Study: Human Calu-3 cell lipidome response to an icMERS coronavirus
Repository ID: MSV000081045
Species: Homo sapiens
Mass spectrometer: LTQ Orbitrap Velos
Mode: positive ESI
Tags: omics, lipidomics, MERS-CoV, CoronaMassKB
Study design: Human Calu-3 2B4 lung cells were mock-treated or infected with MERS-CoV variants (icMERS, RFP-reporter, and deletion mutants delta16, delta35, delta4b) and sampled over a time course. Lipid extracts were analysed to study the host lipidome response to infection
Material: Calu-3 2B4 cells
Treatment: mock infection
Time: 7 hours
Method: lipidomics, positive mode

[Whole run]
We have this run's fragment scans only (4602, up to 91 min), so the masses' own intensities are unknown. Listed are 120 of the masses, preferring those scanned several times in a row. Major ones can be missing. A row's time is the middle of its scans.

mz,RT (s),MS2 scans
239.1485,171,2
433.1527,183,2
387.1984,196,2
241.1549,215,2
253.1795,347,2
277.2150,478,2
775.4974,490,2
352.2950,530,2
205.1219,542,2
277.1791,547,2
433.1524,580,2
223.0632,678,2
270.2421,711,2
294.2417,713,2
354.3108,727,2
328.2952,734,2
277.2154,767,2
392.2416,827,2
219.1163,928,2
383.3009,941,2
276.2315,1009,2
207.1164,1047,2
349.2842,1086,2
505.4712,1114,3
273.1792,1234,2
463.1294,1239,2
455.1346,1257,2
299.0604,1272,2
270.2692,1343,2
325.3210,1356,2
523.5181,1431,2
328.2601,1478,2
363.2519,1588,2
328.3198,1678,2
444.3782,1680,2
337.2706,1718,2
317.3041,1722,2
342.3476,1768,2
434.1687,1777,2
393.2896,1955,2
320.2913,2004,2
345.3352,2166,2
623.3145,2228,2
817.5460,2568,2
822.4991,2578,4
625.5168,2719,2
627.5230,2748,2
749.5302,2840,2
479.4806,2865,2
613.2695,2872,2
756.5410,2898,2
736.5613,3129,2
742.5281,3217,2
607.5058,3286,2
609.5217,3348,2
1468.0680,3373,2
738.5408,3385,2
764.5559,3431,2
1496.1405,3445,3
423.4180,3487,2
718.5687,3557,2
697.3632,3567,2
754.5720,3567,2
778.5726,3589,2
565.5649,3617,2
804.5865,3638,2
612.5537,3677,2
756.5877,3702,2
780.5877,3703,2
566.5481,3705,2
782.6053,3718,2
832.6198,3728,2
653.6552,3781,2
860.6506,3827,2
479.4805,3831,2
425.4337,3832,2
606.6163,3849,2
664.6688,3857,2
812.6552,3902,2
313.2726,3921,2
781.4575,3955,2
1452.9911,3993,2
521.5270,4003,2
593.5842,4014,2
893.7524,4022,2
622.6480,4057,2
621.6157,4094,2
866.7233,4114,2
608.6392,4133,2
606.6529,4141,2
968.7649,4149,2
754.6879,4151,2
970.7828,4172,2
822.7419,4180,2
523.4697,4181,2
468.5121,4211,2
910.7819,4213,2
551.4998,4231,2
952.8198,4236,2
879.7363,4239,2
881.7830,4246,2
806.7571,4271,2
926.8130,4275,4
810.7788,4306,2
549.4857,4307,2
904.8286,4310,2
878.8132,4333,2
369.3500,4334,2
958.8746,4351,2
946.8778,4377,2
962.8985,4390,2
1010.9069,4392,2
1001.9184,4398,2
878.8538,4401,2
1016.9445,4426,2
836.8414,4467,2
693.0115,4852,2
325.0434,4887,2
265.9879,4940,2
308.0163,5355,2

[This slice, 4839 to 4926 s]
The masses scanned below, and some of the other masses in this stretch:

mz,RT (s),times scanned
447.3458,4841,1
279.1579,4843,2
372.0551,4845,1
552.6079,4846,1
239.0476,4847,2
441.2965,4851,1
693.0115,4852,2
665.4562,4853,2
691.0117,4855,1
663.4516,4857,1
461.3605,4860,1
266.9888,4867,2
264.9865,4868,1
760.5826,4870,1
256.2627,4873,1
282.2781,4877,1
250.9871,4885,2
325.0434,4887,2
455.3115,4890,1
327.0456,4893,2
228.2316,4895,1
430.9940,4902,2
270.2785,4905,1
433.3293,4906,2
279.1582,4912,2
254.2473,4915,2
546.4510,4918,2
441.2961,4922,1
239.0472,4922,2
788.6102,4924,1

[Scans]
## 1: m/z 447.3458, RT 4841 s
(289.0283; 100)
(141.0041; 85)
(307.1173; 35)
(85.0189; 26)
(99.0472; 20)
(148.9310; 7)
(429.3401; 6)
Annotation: Ion formula probably C28H47O4+. A better scan would help confirm this. Some main peaks are unassigned, so the spectrum may be mixed.

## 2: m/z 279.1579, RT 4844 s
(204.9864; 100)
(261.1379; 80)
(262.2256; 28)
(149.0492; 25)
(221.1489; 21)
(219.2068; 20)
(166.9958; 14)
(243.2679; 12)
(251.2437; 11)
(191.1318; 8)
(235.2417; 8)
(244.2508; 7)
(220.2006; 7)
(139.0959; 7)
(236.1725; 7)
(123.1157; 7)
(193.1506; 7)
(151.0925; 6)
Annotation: The ion is C16H23O4+. A better scan would help confirm this. Some main peaks are unassigned, so the spectrum may be mixed.

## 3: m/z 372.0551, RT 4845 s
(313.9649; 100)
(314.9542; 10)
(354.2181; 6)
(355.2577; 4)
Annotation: Likely inorganic or metal-containing ion. A better scan would help confirm this.

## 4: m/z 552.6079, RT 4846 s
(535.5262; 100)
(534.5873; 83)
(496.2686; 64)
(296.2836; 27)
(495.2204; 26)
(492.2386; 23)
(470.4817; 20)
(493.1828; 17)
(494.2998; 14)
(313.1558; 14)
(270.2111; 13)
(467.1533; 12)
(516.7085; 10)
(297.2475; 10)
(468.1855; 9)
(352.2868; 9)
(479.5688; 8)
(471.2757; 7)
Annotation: Ion formula probably C37H78NO+. A better scan would help confirm this.

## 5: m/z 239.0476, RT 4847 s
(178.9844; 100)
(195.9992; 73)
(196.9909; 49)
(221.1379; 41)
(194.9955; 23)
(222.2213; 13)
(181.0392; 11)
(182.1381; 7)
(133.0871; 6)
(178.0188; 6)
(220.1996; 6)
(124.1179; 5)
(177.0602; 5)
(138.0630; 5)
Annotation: Likely inorganic or metal-containing ion. A better scan would help confirm this.

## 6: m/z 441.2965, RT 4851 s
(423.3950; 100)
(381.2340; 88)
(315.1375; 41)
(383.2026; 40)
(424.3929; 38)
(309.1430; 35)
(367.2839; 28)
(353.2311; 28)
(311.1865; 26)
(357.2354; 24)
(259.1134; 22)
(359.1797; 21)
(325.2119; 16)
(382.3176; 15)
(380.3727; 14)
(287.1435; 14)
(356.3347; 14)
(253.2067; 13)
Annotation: Ion formula probably C26H42NaO4+. This ion alone may not settle the call.

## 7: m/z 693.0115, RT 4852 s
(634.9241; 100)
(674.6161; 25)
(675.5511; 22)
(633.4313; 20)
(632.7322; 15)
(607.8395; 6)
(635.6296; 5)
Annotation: Likely inorganic or metal-containing ion. A better scan would help confirm this.

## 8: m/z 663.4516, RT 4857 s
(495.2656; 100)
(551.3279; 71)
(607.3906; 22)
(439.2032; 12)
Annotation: [M+H]+ of C42H63O4P; best candidate, uncertain: Tris(2,4-di-tert-butylphenyl)phosphate, CC(C)(C)c1ccc(OP(=O)(Oc2ccc(C(C)(C)C)cc2C(C)(C)C)Oc2ccc(C(C)(C)C)cc2C(C)(C)C)c(C(C)(C)C)c1.
Peak formulas, by exact mass:
439.2032 = C26H32O4P+
495.2656 = C30H40O4P+ (C12H24 lost)
551.3279 = C34H48O4P+ (C8H16 lost)
607.3906 = C38H56O4P+ (C4H8 lost)
Possible structures for C42H63O4P [M+H]+ (probability):
0.54 Tris(2,4-di-tert-butylphenyl)phosphate, CC(C)(C)c1ccc(OP(=O)(Oc2ccc(C(C)(C)C)cc2C(C)(C)C)Oc2ccc(C(C)(C)C)cc2C(C)(C)C)c(C(C)(C)C)c1
0.04 tris(3,5-ditert-butylphenyl) phosphate, CC(C)(C)c1cc(OP(=O)(Oc2cc(C(C)(C)C)cc(C(C)(C)C)c2)Oc2cc(C(C)(C)C)cc(C(C)(C)C)c2)cc(C(C)(C)C)c1
0.42 something else

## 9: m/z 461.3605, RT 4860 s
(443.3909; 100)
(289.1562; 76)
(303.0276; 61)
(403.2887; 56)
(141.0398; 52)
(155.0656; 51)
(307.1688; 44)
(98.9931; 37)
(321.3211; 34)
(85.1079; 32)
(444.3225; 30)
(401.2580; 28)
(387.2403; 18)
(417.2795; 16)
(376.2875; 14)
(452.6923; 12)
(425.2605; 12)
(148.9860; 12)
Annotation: Ion formula probably C29H49O4+. A better scan would help confirm this. Some main peaks are unassigned, so the spectrum may be mixed.

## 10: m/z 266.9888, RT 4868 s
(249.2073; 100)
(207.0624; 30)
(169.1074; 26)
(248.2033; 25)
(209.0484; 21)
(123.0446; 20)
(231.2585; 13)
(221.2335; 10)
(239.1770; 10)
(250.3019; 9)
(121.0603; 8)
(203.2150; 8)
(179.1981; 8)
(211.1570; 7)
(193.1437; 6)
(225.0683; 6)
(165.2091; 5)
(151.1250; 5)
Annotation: Likely inorganic or metal-containing ion. A better scan would help confirm this.

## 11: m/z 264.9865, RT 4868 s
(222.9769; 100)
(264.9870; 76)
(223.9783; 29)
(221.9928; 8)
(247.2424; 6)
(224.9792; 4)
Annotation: Precursor loses C2H2O to 222.9769. Tentative formulas, best first: C4H11O9P2+ 0.09. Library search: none.

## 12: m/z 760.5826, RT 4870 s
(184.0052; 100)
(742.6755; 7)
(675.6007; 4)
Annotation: Ion formula probably C42H83NO8P+. A better scan would help confirm this. Some main peaks are unassigned, so the spectrum may be mixed.

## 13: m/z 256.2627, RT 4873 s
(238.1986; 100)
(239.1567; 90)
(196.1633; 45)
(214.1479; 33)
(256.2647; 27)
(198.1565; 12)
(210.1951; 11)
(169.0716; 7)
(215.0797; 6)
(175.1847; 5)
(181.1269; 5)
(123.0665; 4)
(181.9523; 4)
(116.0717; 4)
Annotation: Ion formula probably C16H34NO+. A better scan would help confirm this. Some main peaks are unassigned, so the spectrum may be mixed.

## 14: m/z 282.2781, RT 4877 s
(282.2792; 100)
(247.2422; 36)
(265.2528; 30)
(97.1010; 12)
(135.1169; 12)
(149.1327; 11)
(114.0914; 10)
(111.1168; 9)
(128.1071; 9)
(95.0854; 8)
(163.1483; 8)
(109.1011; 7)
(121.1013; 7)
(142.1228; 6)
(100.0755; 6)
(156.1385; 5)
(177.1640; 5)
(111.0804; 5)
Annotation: A weak lead: FA 18:1 amide, C18H35NO, [M+H]+.
Peak formulas, by exact mass:
95.0854 = C7H11+ (C11H25NO lost)
97.1010 = C7H13+ (C11H23NO lost)
100.0755 = C5H10NO+ (C13H26 lost)
109.1011 = C8H13+ (C10H23NO lost)
111.0804 = C7H11O+ (C11H25N lost)
111.1168 = C8H15+ (C10H21NO lost)
114.0914 = C6H12NO+ (C12H24 lost)
121.1013 = C9H13+
128.1071 = C7H14NO+ (C11H22 lost)
135.1169 = C10H15+
142.1228 = C8H16NO+ (C10H20 lost)
149.1327 = C11H17+
156.1385 = C9H18NO+ (C9H18 lost)
247.2422 = C18H31+ (H2O + NH3 lost)
265.2528 = C18H33O+ (NH3 lost)
282.2792 = C18H36NO+ (precursor)

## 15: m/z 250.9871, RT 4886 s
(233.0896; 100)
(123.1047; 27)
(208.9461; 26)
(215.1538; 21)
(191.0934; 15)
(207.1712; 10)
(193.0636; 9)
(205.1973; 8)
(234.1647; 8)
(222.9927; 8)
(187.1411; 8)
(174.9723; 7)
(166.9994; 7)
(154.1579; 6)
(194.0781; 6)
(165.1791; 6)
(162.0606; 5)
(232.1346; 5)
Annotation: Likely inorganic or metal-containing ion. A better scan would help confirm this.

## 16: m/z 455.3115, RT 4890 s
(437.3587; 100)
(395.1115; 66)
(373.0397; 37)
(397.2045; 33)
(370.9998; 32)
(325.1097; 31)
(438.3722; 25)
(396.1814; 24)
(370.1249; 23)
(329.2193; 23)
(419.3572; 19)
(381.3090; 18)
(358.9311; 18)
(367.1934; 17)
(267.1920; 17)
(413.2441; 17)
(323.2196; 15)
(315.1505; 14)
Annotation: Ion formula probably C27H44NaO4+. This ion alone may not settle the call.

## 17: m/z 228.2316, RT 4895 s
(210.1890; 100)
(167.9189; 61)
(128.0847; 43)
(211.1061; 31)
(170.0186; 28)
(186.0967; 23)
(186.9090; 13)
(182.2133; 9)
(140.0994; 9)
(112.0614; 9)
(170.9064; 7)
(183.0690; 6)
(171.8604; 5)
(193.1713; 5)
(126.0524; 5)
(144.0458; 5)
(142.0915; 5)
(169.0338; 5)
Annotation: Ion formula probably C14H30NO+. Some main peaks are unassigned, so the spectrum may be mixed.

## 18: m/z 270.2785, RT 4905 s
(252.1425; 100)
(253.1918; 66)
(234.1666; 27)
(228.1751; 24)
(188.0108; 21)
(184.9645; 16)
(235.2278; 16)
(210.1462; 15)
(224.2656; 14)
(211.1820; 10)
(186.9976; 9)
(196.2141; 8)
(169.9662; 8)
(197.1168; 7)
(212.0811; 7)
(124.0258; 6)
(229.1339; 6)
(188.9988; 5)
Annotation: Ion formula probably C17H36NO+. A better scan would help confirm this. Some main peaks are unassigned, so the spectrum may be mixed.

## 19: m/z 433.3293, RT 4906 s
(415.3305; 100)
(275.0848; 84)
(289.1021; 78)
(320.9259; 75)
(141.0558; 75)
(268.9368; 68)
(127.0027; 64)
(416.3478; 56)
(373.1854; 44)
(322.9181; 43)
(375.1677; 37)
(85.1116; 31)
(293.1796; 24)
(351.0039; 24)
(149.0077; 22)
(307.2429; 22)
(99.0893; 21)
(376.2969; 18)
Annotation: Ion formula probably C27H45O4+. Some main peaks are unassigned, so the spectrum may be mixed.

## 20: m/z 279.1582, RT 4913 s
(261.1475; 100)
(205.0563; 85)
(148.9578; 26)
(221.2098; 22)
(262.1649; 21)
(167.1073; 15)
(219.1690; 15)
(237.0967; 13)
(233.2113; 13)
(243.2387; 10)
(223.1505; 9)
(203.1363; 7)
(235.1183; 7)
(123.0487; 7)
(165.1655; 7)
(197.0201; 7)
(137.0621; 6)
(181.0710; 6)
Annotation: The ion is C16H23O4+. Some main peaks are unassigned, so the spectrum may be mixed.

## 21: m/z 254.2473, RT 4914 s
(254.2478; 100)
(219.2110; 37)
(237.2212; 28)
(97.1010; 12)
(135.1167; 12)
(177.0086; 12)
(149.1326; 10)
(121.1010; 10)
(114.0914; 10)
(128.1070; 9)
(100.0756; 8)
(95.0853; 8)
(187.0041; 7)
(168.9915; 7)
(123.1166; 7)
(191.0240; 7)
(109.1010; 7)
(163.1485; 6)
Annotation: Likely formula C16H31NO ([M+H]+, ion C16H32NO+). Likely class: Fatty Acyls.
Peak formulas, by exact mass:
95.0853 = C7H11+ (C9H21NO lost)
97.1010 = C7H13+ (C9H19NO lost)
100.0756 = C5H10NO+ (C11H22 lost)
109.1010 = C8H13+ (C8H19NO lost)
114.0914 = C6H12NO+ (C10H20 lost)
121.1010 = C9H13+
123.1166 = C9H15+ (C7H17NO lost)
128.1070 = C7H14NO+ (C9H18 lost)
135.1167 = C10H15+
219.2110 = C16H27+ (H2O + NH3 lost)
237.2212 = C16H29O+ (NH3 lost)
254.2478 = C16H32NO+ (precursor)

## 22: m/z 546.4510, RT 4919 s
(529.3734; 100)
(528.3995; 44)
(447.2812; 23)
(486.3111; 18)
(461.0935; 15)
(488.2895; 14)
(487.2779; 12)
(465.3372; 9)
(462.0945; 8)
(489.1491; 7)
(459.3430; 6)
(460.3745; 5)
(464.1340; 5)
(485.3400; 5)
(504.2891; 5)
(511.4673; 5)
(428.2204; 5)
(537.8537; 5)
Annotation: Ion formula probably C34H60NO4+. A better scan would help confirm this. Some main peaks are unassigned, so the spectrum may be mixed.

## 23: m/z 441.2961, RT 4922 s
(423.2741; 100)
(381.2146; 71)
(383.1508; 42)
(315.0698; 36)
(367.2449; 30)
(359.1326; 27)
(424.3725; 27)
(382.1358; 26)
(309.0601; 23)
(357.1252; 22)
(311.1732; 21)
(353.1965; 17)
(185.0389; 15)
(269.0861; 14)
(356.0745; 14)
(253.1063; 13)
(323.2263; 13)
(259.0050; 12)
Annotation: Ion formula probably C26H42NaO4+. This ion alone may not settle the call.

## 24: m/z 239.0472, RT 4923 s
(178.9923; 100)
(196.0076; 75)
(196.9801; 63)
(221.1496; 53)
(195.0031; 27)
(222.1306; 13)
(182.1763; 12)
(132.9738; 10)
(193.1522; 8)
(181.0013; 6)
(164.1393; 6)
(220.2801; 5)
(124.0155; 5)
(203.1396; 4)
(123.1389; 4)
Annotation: Likely inorganic or metal-containing ion. A better scan would help confirm this.

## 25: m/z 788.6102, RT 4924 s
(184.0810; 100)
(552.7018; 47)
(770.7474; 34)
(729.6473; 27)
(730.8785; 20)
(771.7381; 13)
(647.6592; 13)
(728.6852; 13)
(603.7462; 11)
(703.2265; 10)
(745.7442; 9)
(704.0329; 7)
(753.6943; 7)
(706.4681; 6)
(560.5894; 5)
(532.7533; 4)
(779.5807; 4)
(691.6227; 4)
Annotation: Ion formula probably C44H87NO8P+. A better scan would help confirm this.

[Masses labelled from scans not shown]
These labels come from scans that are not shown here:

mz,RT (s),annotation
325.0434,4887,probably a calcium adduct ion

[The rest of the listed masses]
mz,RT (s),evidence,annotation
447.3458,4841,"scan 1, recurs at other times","tentatively C28H47O4+ (the spectrum may be mixed) (perhaps background, or a peak's tail)"
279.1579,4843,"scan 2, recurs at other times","probably C16H23O4+ (the spectrum may be mixed) (perhaps background, or a peak's tail)"
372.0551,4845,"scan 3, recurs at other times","probably an inorganic or metal-containing ion (perhaps background, or a peak's tail)"
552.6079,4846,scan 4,tentatively C37H78NO+
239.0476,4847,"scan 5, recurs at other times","probably an inorganic or metal-containing ion (perhaps background, or a peak's tail)"
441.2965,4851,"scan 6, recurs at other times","tentatively C26H42NaO4+ (perhaps background, or a peak's tail)"
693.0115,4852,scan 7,probably an inorganic or metal-containing ion
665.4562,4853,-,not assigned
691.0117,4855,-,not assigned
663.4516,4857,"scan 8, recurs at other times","tentatively Tris(2,4-di-tert-butylphenyl)phosphate, C42H63O4P [M+H]+, usually a lab contaminant (perhaps background, or a peak's tail)"
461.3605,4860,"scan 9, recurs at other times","tentatively C29H49O4+ (the spectrum may be mixed) (perhaps background, or a peak's tail)"
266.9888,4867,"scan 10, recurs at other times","probably an inorganic or metal-containing ion (perhaps background, or a peak's tail)"
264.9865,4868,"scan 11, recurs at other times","not assigned (perhaps background, or a peak's tail)"
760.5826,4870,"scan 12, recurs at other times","tentatively C42H83NO8P+ (the spectrum may be mixed) (perhaps background, or a peak's tail)"
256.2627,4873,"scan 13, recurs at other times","tentatively C16H34NO+ (the spectrum may be mixed) (perhaps background, or a peak's tail)"
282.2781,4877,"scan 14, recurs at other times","tentatively FA 18:1 amide, C18H35NO [M+H]+, usually a lab contaminant (perhaps background, or a peak's tail)"
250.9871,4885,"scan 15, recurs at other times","probably an inorganic or metal-containing ion (perhaps background, or a peak's tail)"
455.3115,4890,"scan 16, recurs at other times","tentatively C27H44NaO4+ (perhaps background, or a peak's tail)"
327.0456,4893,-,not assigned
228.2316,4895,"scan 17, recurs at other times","tentatively C14H30NO+ (the spectrum may be mixed) (perhaps background, or a peak's tail)"
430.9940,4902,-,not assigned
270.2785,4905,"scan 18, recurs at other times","tentatively C17H36NO+ (the spectrum may be mixed) (perhaps background, or a peak's tail)"
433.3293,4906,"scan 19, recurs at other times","tentatively C27H45O4+ (the spectrum may be mixed) (perhaps background, or a peak's tail)"
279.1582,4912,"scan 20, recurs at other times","probably C16H23O4+ (the spectrum may be mixed) (perhaps background, or a peak's tail)"
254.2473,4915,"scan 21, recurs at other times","probably C16H31NO [M+H]+ (perhaps background, or a peak's tail)"
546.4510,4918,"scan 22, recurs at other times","tentatively C34H60NO4+ (the spectrum may be mixed) (perhaps background, or a peak's tail)"
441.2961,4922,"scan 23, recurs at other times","tentatively C26H42NaO4+ (perhaps background, or a peak's tail)"
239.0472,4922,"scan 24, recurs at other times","probably an inorganic or metal-containing ion (perhaps background, or a peak's tail)"
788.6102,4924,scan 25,tentatively C44H87NO8P+